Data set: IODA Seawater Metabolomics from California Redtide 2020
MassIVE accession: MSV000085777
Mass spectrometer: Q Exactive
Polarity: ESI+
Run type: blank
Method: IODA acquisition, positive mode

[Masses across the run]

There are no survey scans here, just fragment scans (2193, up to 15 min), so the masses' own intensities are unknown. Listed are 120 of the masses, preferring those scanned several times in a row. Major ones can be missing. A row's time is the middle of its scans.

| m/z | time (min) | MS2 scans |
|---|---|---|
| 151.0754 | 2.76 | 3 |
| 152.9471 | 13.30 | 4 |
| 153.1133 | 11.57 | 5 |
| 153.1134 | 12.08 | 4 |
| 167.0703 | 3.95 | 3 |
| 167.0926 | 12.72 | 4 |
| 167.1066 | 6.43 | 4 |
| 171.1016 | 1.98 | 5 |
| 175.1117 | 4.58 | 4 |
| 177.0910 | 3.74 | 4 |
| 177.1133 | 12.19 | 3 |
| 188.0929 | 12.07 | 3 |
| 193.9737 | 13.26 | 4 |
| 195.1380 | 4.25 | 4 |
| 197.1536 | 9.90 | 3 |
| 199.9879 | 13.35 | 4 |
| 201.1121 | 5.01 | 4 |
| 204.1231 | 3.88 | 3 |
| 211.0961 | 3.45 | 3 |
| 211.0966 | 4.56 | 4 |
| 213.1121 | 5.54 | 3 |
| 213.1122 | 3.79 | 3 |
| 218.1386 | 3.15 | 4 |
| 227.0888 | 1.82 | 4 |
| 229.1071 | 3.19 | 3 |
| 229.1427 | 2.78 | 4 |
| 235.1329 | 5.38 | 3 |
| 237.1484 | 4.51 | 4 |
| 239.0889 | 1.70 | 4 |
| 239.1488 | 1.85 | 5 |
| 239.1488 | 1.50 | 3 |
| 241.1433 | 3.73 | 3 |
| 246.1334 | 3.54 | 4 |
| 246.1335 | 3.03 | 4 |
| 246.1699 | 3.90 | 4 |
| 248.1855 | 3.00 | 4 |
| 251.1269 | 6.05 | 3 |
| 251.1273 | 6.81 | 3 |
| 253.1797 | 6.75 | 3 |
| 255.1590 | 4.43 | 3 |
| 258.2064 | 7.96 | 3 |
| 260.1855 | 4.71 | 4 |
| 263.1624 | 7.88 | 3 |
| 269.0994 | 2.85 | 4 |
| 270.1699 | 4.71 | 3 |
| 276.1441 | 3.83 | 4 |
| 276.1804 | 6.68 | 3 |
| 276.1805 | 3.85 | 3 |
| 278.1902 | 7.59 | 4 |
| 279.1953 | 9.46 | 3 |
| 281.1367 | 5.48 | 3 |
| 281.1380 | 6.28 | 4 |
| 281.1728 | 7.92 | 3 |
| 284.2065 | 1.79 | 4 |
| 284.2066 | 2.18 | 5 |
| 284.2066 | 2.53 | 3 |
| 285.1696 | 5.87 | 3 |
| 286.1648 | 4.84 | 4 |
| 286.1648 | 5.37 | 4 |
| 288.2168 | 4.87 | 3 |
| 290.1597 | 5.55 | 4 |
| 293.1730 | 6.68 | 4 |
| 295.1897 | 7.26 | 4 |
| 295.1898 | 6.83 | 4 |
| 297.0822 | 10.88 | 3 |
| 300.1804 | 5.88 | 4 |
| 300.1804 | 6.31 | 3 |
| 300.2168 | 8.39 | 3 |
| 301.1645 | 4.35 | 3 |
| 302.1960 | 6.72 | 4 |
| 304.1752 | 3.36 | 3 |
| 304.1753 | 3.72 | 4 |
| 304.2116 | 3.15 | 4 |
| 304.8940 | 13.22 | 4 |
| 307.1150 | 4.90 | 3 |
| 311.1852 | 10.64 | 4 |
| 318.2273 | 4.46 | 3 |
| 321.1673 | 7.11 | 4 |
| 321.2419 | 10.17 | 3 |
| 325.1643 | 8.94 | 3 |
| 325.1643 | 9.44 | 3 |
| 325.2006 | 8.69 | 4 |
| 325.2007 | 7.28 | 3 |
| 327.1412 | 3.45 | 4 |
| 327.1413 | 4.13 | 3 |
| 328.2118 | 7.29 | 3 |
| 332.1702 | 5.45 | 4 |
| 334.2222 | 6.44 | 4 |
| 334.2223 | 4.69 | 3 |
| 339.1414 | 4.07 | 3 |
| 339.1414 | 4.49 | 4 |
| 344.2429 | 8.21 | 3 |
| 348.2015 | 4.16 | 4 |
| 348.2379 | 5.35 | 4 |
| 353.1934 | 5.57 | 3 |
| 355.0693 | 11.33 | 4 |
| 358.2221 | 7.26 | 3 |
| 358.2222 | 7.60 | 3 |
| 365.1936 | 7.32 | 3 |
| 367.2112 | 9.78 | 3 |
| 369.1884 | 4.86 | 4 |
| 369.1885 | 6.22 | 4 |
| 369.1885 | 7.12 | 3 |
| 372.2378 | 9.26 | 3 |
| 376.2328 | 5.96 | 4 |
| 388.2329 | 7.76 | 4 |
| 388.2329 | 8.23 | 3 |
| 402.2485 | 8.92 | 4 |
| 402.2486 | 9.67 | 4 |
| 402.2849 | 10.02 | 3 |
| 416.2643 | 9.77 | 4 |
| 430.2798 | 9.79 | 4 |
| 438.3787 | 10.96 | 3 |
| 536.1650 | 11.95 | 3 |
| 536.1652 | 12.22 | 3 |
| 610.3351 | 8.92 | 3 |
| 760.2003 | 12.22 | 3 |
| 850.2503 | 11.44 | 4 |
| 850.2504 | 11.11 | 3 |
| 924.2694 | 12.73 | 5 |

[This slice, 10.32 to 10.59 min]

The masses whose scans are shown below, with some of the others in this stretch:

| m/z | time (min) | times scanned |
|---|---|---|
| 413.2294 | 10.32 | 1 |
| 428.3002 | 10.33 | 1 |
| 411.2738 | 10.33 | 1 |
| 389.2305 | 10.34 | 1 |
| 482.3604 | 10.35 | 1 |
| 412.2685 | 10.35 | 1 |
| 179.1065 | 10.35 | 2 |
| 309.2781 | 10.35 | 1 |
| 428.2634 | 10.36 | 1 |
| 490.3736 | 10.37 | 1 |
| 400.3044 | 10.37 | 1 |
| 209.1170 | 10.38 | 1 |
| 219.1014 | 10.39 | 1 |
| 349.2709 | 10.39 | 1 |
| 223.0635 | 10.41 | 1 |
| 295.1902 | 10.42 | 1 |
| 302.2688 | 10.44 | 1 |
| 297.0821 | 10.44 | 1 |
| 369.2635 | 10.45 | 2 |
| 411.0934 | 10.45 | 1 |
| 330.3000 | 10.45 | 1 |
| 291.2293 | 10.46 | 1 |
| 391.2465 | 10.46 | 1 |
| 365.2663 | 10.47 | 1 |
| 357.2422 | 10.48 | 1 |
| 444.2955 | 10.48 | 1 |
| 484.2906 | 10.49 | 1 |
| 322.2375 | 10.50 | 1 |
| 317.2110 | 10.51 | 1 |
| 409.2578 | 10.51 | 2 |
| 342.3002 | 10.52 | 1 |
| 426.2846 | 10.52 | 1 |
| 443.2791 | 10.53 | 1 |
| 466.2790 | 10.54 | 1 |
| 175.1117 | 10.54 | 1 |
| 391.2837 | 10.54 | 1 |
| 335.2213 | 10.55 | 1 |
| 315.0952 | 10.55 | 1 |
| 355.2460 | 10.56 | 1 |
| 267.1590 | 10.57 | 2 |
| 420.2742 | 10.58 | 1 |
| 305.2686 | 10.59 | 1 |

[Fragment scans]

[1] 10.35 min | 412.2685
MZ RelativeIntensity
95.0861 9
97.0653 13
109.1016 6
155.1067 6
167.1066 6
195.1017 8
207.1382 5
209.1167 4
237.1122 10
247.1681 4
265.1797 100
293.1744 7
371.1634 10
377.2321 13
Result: Likely formula C22H34O6 ([M+NH4]+, ion C22H38NO6+). Confidence 0.90.
Peaks:
- 377.2321 = C22H33O5+ loss of H2O + NH3
- 293.1744 = C17H25O4+
- 265.1797 = C16H25O3+
- 237.1122 = C13H17O4+
- 209.1167 = C12H17O3+
- 207.1382 = C13H19O2+
- 195.1017 = C11H15O3+
- 167.1066 = C10H15O2+
- 155.1067 = C9H15O2+
- 109.1016 = C8H13+
- 97.0653 = C6H9O+
- 95.0861 = C7H11+

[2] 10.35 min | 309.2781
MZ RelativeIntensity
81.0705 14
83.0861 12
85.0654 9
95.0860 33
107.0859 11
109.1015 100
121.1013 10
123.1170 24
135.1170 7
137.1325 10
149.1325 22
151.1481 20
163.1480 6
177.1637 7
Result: Likely formula C20H36O2 ([M+H]+, ion C20H37O2+). Confidence 0.95.
Peaks:
- 177.1637 = C13H21+
- 163.1480 = C12H19+
- 151.1481 = C11H19+
- 149.1325 = C11H17+
- 137.1325 = C10H17+
- 135.1170 = C10H15+
- 123.1170 = C9H15+
- 109.1015 = C8H13+
- 107.0859 = C8H11+
- 95.0860 = C7H11+
- 85.0654 = C5H9O+
- 83.0861 = C6H11+
- 81.0705 = C6H9+

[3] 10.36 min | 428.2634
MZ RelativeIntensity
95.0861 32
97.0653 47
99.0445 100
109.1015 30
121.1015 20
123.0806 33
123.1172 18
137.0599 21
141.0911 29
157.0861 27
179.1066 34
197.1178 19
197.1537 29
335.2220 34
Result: Best ion formula, uncertain: C22H38NO7+. Confidence 0.81.
Peaks:
- 335.2220 = C20H31O4+ loss of C2H7NO3
- 197.1537 = C12H21O2+
- 197.1178 = C11H17O3+
- 179.1066 = C11H15O2+
- 157.0861 = C8H13O3+
- 141.0911 = C8H13O2+
- 137.0599 = C8H9O2+
- 123.1172 = C9H15+
- 109.1015 = C8H13+
- 99.0445 = C5H7O2+
- 97.0653 = C6H9O+
- 95.0861 = C7H11+

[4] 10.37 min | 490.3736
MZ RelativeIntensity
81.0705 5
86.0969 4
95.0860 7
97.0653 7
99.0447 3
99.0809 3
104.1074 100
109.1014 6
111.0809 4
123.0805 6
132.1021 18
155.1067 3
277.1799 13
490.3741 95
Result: Likely LDGCC 16:0, CCCCCCCCCCCCCCCC(=O)OCC(O)COC(OCC[N+](C)(C)C)C(=O)[O-] or a close isomer (C26H51NO7, [M+H]+). Confidence 0.76.
Peaks:
- 490.3741 = C26H52NO7+ (precursor)
- 132.1021 = C6H14NO2+
- 109.1014 = C8H13+
- 104.1074 = C5H14NO+
- 97.0653 = C6H9O+
- 95.0860 = C7H11+
- 86.0969 = C5H12N+
- 81.0705 = C6H9+

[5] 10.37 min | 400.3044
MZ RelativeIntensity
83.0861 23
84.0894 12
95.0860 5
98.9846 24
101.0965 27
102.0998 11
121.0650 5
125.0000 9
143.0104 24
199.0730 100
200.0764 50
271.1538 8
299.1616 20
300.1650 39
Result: Best ion formula, uncertain: C22H42NO5+. This scan alone may not settle the call. Some main peaks are unassigned, so the spectrum may be mixed.

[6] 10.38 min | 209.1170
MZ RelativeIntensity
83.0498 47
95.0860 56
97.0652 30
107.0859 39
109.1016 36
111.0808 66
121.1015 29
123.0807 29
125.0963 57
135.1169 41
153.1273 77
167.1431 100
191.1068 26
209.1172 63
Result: Ion formula C12H17O3+; adduct and structure open. Confidence 0.99.
Peaks:
- 209.1172 = C12H17O3+ (precursor)
- 191.1068 = C12H15O2+ loss of H2O
- 153.1273 = C10H17O+ loss of C2O2
- 135.1169 = C10H15+ loss of C2H2O3
- 125.0963 = C8H13O+ loss of C4H4O2
- 111.0808 = C7H11O+ loss of C5H6O2
- 109.1016 = C8H13+
- 107.0859 = C8H11+
- 97.0652 = C6H9O+
- 95.0860 = C7H11+
- 83.0498 = C5H7O+

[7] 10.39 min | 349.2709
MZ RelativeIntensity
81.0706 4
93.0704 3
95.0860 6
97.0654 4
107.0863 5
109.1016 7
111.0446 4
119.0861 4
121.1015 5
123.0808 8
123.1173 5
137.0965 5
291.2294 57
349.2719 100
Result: Likely formula C20H38O3 ([M+Na]+, ion C20H38NaO3+). This scan alone may not settle the call. Confidence 0.77.
Peaks:
- 349.2719 = C20H38NaO3+ (precursor)
- 291.2294 = C17H32NaO2+ loss of C3H6O
- 123.1173 = C9H15+
- 119.0861 = C9H11+
- 111.0446 = C6H7O2+
- 109.1016 = C8H13+
- 107.0863 = C8H11+
- 97.0654 = C6H9O+
- 95.0860 = C7H11+
- 93.0704 = C7H9+
- 81.0706 = C6H9+

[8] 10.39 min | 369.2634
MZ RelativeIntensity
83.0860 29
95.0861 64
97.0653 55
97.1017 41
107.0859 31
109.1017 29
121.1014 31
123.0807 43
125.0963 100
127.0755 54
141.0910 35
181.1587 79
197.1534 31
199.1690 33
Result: Likely formula C21H36O5 ([M+H]+, ion C21H37O5+). Confidence 0.84.
Peaks:
- 199.1690 = C12H23O2+
- 197.1534 = C12H21O2+
- 181.1587 = C12H21O+
- 141.0910 = C8H13O2+
- 127.0755 = C7H11O2+
- 125.0963 = C8H13O+
- 109.1017 = C8H13+
- 107.0859 = C8H11+
- 97.1017 = C7H13+
- 97.0653 = C6H9O+
- 95.0861 = C7H11+
- 83.0860 = C6H11+

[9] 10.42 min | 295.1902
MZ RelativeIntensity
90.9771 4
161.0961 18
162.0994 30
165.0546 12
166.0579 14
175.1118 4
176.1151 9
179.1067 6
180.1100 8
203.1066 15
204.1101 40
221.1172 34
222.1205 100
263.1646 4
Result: Likely formula C17H26O4 ([M+H]+, ion C17H27O4+). Some main peaks are unassigned, so the spectrum may be mixed.

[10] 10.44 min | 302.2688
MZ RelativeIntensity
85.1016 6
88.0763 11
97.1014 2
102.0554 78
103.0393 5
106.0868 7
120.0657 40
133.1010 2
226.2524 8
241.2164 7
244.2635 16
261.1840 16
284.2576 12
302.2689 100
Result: Likely formula C17H35NO3 ([M+H]+, ion C17H36NO3+). Confidence 0.82.
Peaks:
- 302.2689 = C17H36NO3+ (precursor)
- 284.2576 = C17H34NO2+ loss of H2O
- 244.2635 = C15H34NO+ loss of C2H2O2
- 241.2164 = C15H29O2+ loss of C2H7NO
- 226.2524 = C15H32N+ loss of C2H4O3
- 120.0657 = C4H10NO3+
- 106.0868 = C4H12NO2+
- 103.0393 = C4H7O3+
- 102.0554 = C4H8NO2+
- 88.0763 = C4H10NO+
- 85.1016 = C6H13+

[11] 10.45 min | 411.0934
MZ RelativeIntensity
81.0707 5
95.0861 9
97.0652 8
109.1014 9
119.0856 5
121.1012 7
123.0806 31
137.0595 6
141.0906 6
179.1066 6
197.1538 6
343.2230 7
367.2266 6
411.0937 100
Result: Low-mass fragments fit 119.0856 C9H11+, 109.1014 C8H13+, 95.0861 C7H11+, 81.0707 C6H9+. Candidate ion formulas, none certain: C18H19O11+, score 0.33. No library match.

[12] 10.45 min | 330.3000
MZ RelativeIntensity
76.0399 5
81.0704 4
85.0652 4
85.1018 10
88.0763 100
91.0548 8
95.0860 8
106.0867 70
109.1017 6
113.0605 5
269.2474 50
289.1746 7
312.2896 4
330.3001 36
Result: Tentatively N,N-bis(2-hydroxyethyl)pentadecanamide, CCCCCCCCCCCCCCC(=O)N(CCO)CCO or a related isomer (C19H39NO3, [M+H]+). Confidence 0.51. Class: Fatty Acyls.
Peaks:
- 330.3001 = C19H40NO3+ (precursor)
- 269.2474 = C17H33O2+ loss of C2H7NO
- 113.0605 = C6H9O2+
- 109.1017 = C8H13+
- 106.0867 = C4H12NO2+
- 95.0860 = C7H11+
- 91.0548 = C7H7+
- 88.0763 = C4H10NO+
- 85.1018 = C6H13+
- 85.0652 = C5H9O+
- 81.0704 = C6H9+
- 76.0399 = C2H6NO2+

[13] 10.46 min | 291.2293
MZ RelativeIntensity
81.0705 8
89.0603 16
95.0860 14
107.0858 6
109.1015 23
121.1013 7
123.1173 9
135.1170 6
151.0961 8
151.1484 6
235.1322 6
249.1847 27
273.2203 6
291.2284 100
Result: Best ion formula, uncertain: C17H32NaO2+. Another ion of the same compound would help confirm this. Confidence 0.76.
Peaks:
- 291.2284 = C17H32NaO2+ (precursor)
- 273.2203 = C17H30NaO+ loss of H2O
- 249.1847 = C14H26NaO2+ loss of C3H6
- 151.1484 = C11H19+
- 135.1170 = C10H15+
- 123.1173 = C9H15+
- 109.1015 = C8H13+
- 107.0858 = C8H11+
- 95.0860 = C7H11+
- 81.0705 = C6H9+

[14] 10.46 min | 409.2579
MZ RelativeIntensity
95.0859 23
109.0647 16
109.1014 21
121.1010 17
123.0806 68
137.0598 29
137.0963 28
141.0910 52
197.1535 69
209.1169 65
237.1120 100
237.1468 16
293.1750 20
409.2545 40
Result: Best ion formula, uncertain: C23H37O6+. Confidence 0.51.
Peaks:
- 293.1750 = C17H25O4+
- 237.1120 = C13H17O4+
- 209.1169 = C12H17O3+
- 197.1535 = C12H21O2+
- 141.0910 = C8H13O2+
- 137.0598 = C8H9O2+
- 109.1014 = C8H13+
- 109.0647 = C7H9O+
- 95.0859 = C7H11+

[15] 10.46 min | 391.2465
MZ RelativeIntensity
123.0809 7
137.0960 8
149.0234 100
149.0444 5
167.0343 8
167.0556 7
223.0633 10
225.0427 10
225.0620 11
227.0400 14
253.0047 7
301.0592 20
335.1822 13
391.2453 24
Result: Appears at about the same time as scan 8, and the two masses fit one molecule, C21H36O5, as [M+H]+ there and [M+Na]+ here. The ion is then C21H36NaO5+.
Peaks:
- 391.2453 = C21H36NaO5+ (precursor)
- 335.1822 = C17H28NaO5+ loss of C4H8
- 167.0343 = C8H7O4+
- 149.0444 = C5H9O5+
- 149.0234 = C8H5O3+

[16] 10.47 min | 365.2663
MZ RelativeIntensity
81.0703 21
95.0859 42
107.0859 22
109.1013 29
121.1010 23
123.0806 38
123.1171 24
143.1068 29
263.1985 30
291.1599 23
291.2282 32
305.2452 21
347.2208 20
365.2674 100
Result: Best ion formula, uncertain: C22H37O4+. Another ion of the same compound would help confirm this. Confidence 0.74.
Peaks:
- 365.2674 = C22H37O4+ (precursor)
- 143.1068 = C8H15O2+
- 123.1171 = C9H15+
- 109.1013 = C8H13+
- 107.0859 = C8H11+
- 95.0859 = C7H11+
- 81.0703 = C6H9+

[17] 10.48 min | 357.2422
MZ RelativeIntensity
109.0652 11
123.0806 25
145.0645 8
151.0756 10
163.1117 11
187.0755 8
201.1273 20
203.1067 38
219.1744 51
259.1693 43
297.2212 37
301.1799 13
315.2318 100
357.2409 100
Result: Ion formula C23H33O3+; adduct and structure open. Confidence 1.00.
Peaks:
- 357.2409 = C23H33O3+ (precursor)
- 315.2318 = C21H31O2+ loss of C2H2O
- 301.1799 = C19H25O3+ loss of C4H8
- 297.2212 = C21H29O+ loss of C2H4O2
- 259.1693 = C17H23O2+ loss of C6H10O
- 219.1744 = C15H23O+
- 203.1067 = C13H15O2+
- 201.1273 = C14H17O+
- 187.0755 = C12H11O2+
- 163.1117 = C11H15O+
- 151.0756 = C9H11O2+
- 145.0645 = C10H9O+
- 109.0652 = C7H9O+

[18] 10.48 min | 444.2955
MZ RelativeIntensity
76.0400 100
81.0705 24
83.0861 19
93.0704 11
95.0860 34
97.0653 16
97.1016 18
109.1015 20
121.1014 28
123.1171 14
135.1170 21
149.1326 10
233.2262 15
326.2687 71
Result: Likely formula C23H41NO7 ([M+H]+, ion C23H42NO7+). Confidence 0.97. Class: Carboxylic acids and derivatives.
Peaks:
- 326.2687 = C19H36NO3+
- 233.2262 = C17H29+
- 149.1326 = C11H17+
- 135.1170 = C10H15+
- 123.1171 = C9H15+
- 109.1015 = C8H13+
- 97.1016 = C7H13+
- 97.0653 = C6H9O+
- 95.0860 = C7H11+
- 93.0704 = C7H9+
- 83.0861 = C6H11+
- 81.0705 = C6H9+
- 76.0400 = C2H6NO2+

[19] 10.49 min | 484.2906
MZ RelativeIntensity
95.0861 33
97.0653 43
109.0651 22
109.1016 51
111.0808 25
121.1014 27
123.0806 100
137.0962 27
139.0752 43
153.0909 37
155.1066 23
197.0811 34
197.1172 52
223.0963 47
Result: Likely formula C25H38O8 ([M+NH4]+, ion C25H42NO8+). Confidence 0.85.
Peaks:
- 223.0963 = C12H15O4+
- 197.1172 = C11H17O3+
- 197.0811 = C10H13O4+
- 155.1066 = C9H15O2+
- 153.0909 = C9H13O2+
- 139.0752 = C8H11O2+
- 111.0808 = C7H11O+
- 109.1016 = C8H13+
- 109.0651 = C7H9O+
- 97.0653 = C6H9O+
- 95.0861 = C7H11+

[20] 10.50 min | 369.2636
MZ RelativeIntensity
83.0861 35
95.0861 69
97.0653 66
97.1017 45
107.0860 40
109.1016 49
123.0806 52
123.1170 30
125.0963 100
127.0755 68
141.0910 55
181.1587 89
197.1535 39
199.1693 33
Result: Likely formula C21H36O5 ([M+H]+, ion C21H37O5+). Confidence 0.84.
Peaks:
- 199.1693 = C12H23O2+
- 197.1535 = C12H21O2+
- 181.1587 = C12H21O+
- 141.0910 = C8H13O2+
- 127.0755 = C7H11O2+
- 125.0963 = C8H13O+
- 123.1170 = C9H15+
- 109.1016 = C8H13+
- 107.0860 = C8H11+
- 97.1017 = C7H13+
- 97.0653 = C6H9O+
- 95.0861 = C7H11+
- 83.0861 = C6H11+

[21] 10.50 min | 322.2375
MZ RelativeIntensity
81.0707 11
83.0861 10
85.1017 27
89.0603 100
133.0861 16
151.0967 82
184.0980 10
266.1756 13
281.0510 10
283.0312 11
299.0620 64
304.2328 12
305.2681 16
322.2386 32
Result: Best ion formula, uncertain: C19H32NO3+.

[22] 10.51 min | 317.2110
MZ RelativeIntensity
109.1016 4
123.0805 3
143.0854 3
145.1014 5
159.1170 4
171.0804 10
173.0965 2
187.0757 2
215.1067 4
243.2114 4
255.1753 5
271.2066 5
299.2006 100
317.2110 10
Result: Ion formula C20H29O3+; adduct and structure open. Confidence 1.00.
Peaks:
- 317.2110 = C20H29O3+ (precursor)
- 299.2006 = C20H27O2+ loss of H2O
- 271.2066 = C19H27O+ loss of CH2O2
- 255.1753 = C18H23O+ loss of C2H6O2
- 171.0804 = C12H11O+
- 159.1170 = C12H15+
- 145.1014 = C11H13+

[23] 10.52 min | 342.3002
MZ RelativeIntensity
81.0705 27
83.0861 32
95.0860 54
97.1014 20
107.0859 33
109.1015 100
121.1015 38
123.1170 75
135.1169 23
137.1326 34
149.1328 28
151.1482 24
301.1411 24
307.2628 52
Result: Likely formula C20H36O3 ([M+NH4]+, ion C20H40NO3+). Confidence 0.94.
Peaks:
- 307.2628 = C20H35O2+ loss of H2O + NH3
- 151.1482 = C11H19+
- 149.1328 = C11H17+
- 137.1326 = C10H17+
- 135.1169 = C10H15+
- 123.1170 = C9H15+
- 109.1015 = C8H13+
- 107.0859 = C8H11+
- 97.1014 = C7H13+
- 95.0860 = C7H11+
- 83.0861 = C6H11+
- 81.0705 = C6H9+

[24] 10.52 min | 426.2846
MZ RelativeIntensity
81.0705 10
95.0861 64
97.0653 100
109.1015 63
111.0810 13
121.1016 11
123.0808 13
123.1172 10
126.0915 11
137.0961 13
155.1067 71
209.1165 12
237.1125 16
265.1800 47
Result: Best ion formula, uncertain: C23H40NO6+. Confidence 0.84.
Peaks:
- 265.1800 = C16H25O3+
- 237.1125 = C13H17O4+
- 209.1165 = C12H17O3+
- 155.1067 = C9H15O2+
- 123.1172 = C9H15+
- 111.0810 = C7H11O+
- 109.1015 = C8H13+
- 97.0653 = C6H9O+
- 95.0861 = C7H11+
- 81.0705 = C6H9+

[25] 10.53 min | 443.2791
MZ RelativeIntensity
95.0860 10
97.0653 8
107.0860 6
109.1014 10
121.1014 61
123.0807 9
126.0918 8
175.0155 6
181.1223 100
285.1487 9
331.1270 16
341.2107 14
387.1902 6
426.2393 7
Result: Ion formula C27H39O5+; adduct and structure open. Confidence 0.97.
Peaks:
- 341.2107 = C22H29O3+
- 285.1487 = C18H21O3+
- 181.1223 = C11H17O2+
- 109.1014 = C8H13+
- 107.0860 = C8H11+
- 97.0653 = C6H9O+
- 95.0860 = C7H11+

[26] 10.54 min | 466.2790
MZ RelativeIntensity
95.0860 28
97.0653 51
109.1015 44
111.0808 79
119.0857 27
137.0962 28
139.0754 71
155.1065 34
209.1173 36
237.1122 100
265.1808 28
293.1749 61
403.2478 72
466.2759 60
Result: Elutes with scan 18, and together they fit one molecule, C23H41NO7, as [M+H]+ there and [M+Na]+ here. Without that clue: Candidate ion formulas, none certain: C25H40NO7+, score 0.59. If C25H40NO7+: peaks explained: 403.2478 C24H35O5+, 293.1749 C17H25O4+, 265.1808 C16H25O3+, 237.1122 C13H17O4+, 209.1173 C12H17O3+, 155.1065 C9H15O2+, 139.0754 C8H11O2+, 119.0857 C9H11+, 111.0808 C7H11O+, 109.1015 C8H13+, 97.0653 C6H9O+, 95.0860 C7H11+. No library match.

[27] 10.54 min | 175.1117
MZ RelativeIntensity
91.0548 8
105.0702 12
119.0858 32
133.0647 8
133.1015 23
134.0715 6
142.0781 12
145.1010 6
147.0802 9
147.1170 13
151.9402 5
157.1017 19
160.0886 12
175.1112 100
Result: Ion formula C12H15O+; adduct and structure open. Confidence 1.00.
Peaks:
- 175.1112 = C12H15O+ (precursor)
- 160.0886 = C11H12O+•
- 157.1017 = C12H13+ loss of H2O
- 147.1170 = C11H15+ loss of CO
- 147.0802 = C10H11O+ loss of C2H4
- 145.1010 = C11H13+ loss of CH2O
- 142.0781 = C11H10+•
- 133.1015 = C10H13+ loss of C2H2O
- 133.0647 = C9H9O+ loss of C3H6
- 119.0858 = C9H11+ loss of C3H4O
- 105.0702 = C8H9+ loss of C4H6O
- 91.0548 = C7H7+ loss of C5H8O

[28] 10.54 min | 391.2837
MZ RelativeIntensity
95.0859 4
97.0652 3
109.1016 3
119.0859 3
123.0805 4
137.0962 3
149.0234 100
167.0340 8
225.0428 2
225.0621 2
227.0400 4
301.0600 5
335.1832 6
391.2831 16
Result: Likely formula C24H38O4 ([M+H]+, ion C24H39O4+). Confidence 1.00. Class: Benzene and substituted derivatives.
Chance of each structure for C24H38O4 [M+H]+:
- 0.08 Dioctyl Phthalate, CCCCCCCCOC(=O)c1ccccc1C(=O)OCCCCCCCC
- 0.04 4-hexadecoxycarbonylbenzoic acid, CCCCCCCCCCCCCCCCOC(=O)c1ccc(C(=O)O)cc1
- 0.04 Diisooctyl phthalate, CC(C)CCCCCOC(=O)c1ccccc1C(=O)OCCCCCC(C)C
- 0.03 CCCCCCC(C)OC(=O)c1ccccc1C(=O)OC(C)CCCCCC
- 0.81 other
Peaks:
- 391.2831 = C24H39O4+ (precursor)
- 167.0340 = C8H7O4+
- 149.0234 = C8H5O3+

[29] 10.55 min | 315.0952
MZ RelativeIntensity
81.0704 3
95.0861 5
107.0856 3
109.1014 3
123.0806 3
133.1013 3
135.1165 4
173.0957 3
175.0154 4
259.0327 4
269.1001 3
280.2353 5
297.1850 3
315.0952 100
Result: Losses from the precursor: C4H8 to 259.0327. Low-mass fragments fit 135.1165 C10H15+, 133.1013 C10H13+, 109.1014 C8H13+, 107.0856 C8H11+, 95.0861 C7H11+, 81.0704 C6H9+. No confident formula. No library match.

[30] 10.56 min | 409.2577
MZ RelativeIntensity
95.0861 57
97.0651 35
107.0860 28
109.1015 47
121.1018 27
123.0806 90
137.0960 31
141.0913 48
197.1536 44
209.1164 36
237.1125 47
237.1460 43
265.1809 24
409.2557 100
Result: Candidate ion formulas, none certain: C23H37O6+, score 0.88. If C23H37O6+: fragments: 265.1809 C16H25O3+, 237.1125 C13H17O4+, 197.1536 C12H21O2+, 141.0913 C8H13O2+, 109.1015 C8H13+, 107.0860 C8H11+, 97.0651 C6H9O+, 95.0861 C7H11+. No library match.

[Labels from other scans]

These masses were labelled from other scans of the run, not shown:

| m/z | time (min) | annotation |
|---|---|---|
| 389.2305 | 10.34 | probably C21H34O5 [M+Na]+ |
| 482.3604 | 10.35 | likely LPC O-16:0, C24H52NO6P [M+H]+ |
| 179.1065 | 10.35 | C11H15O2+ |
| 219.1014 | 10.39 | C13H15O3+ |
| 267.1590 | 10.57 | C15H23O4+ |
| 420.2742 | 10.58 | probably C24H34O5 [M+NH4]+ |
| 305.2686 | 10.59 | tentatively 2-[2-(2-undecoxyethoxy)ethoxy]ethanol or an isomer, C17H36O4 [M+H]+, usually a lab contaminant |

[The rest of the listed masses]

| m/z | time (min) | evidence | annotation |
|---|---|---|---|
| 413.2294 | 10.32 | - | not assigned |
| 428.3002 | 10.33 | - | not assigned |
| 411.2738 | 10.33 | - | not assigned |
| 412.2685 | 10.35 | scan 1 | probably C22H34O6 [M+NH4]+ |
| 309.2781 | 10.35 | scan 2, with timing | probably [M+H-H2O]+ of the molecule that gives 349.2709 (C20H38O3) |
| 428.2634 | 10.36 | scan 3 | tentatively C22H38NO7+ |
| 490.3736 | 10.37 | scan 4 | likely LDGCC 16:0 or an isomer, C26H51NO7 [M+H]+ |
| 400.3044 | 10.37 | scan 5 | tentatively C22H42NO5+ (the spectrum may be mixed) |
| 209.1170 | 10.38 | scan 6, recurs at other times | C12H17O3+ (perhaps background, or a peak's tail) |
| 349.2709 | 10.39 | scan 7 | probably C20H38O3 [M+Na]+ |
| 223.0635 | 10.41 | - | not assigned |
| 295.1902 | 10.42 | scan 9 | probably C17H26O4 [M+H]+ (the spectrum may be mixed) |
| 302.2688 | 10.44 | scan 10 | probably C17H35NO3 [M+H]+ |
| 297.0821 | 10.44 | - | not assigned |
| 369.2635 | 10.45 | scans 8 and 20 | probably C21H36O5 [M+H]+ |
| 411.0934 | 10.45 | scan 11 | not assigned |
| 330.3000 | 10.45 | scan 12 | tentatively N,N-bis(2-hydroxyethyl)pentadecanamide or an isomer, C19H39NO3 [M+H]+, usually a lab contaminant |
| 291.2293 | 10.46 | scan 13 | tentatively C17H32NaO2+ |
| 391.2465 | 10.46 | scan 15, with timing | probably [M+Na]+ of the molecule that gives 369.2635 (C21H36O5) |
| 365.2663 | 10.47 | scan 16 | tentatively C22H37O4+ |
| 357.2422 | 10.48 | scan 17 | C23H33O3+ |
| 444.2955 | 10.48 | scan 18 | probably C23H41NO7 [M+H]+ |
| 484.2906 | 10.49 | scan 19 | probably C25H38O8 [M+NH4]+ |
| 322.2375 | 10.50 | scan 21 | tentatively C19H32NO3+ |
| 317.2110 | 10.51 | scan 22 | C20H29O3+ |
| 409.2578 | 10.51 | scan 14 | tentatively C23H37O6+ |
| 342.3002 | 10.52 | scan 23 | probably C20H36O3 [M+NH4]+ |
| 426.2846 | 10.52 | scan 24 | tentatively C23H40NO6+ |
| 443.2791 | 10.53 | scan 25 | C27H39O5+ |
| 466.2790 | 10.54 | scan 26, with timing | probably [M+Na]+ of the molecule that gives 444.2955 (C23H41NO7) |
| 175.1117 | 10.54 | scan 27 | C12H15O+ |
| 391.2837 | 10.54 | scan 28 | probably C24H38O4 [M+H]+ |
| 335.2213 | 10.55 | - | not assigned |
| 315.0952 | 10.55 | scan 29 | not assigned |
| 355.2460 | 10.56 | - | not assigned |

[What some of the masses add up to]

- At 10.39 min, 2 masses probably come from one molecule, C20H38O3: 349.2709 [M+Na]+ and 309.2781 [M+H-H2O]+.
- At 10.45 min, 2 masses probably come from one molecule, C21H36O5: 369.2635 [M+H]+ and 391.2465 [M+Na]+.
- At 10.48 min, 2 masses probably come from one molecule, C23H41NO7: 444.2955 [M+H]+ and 466.2790 [M+Na]+.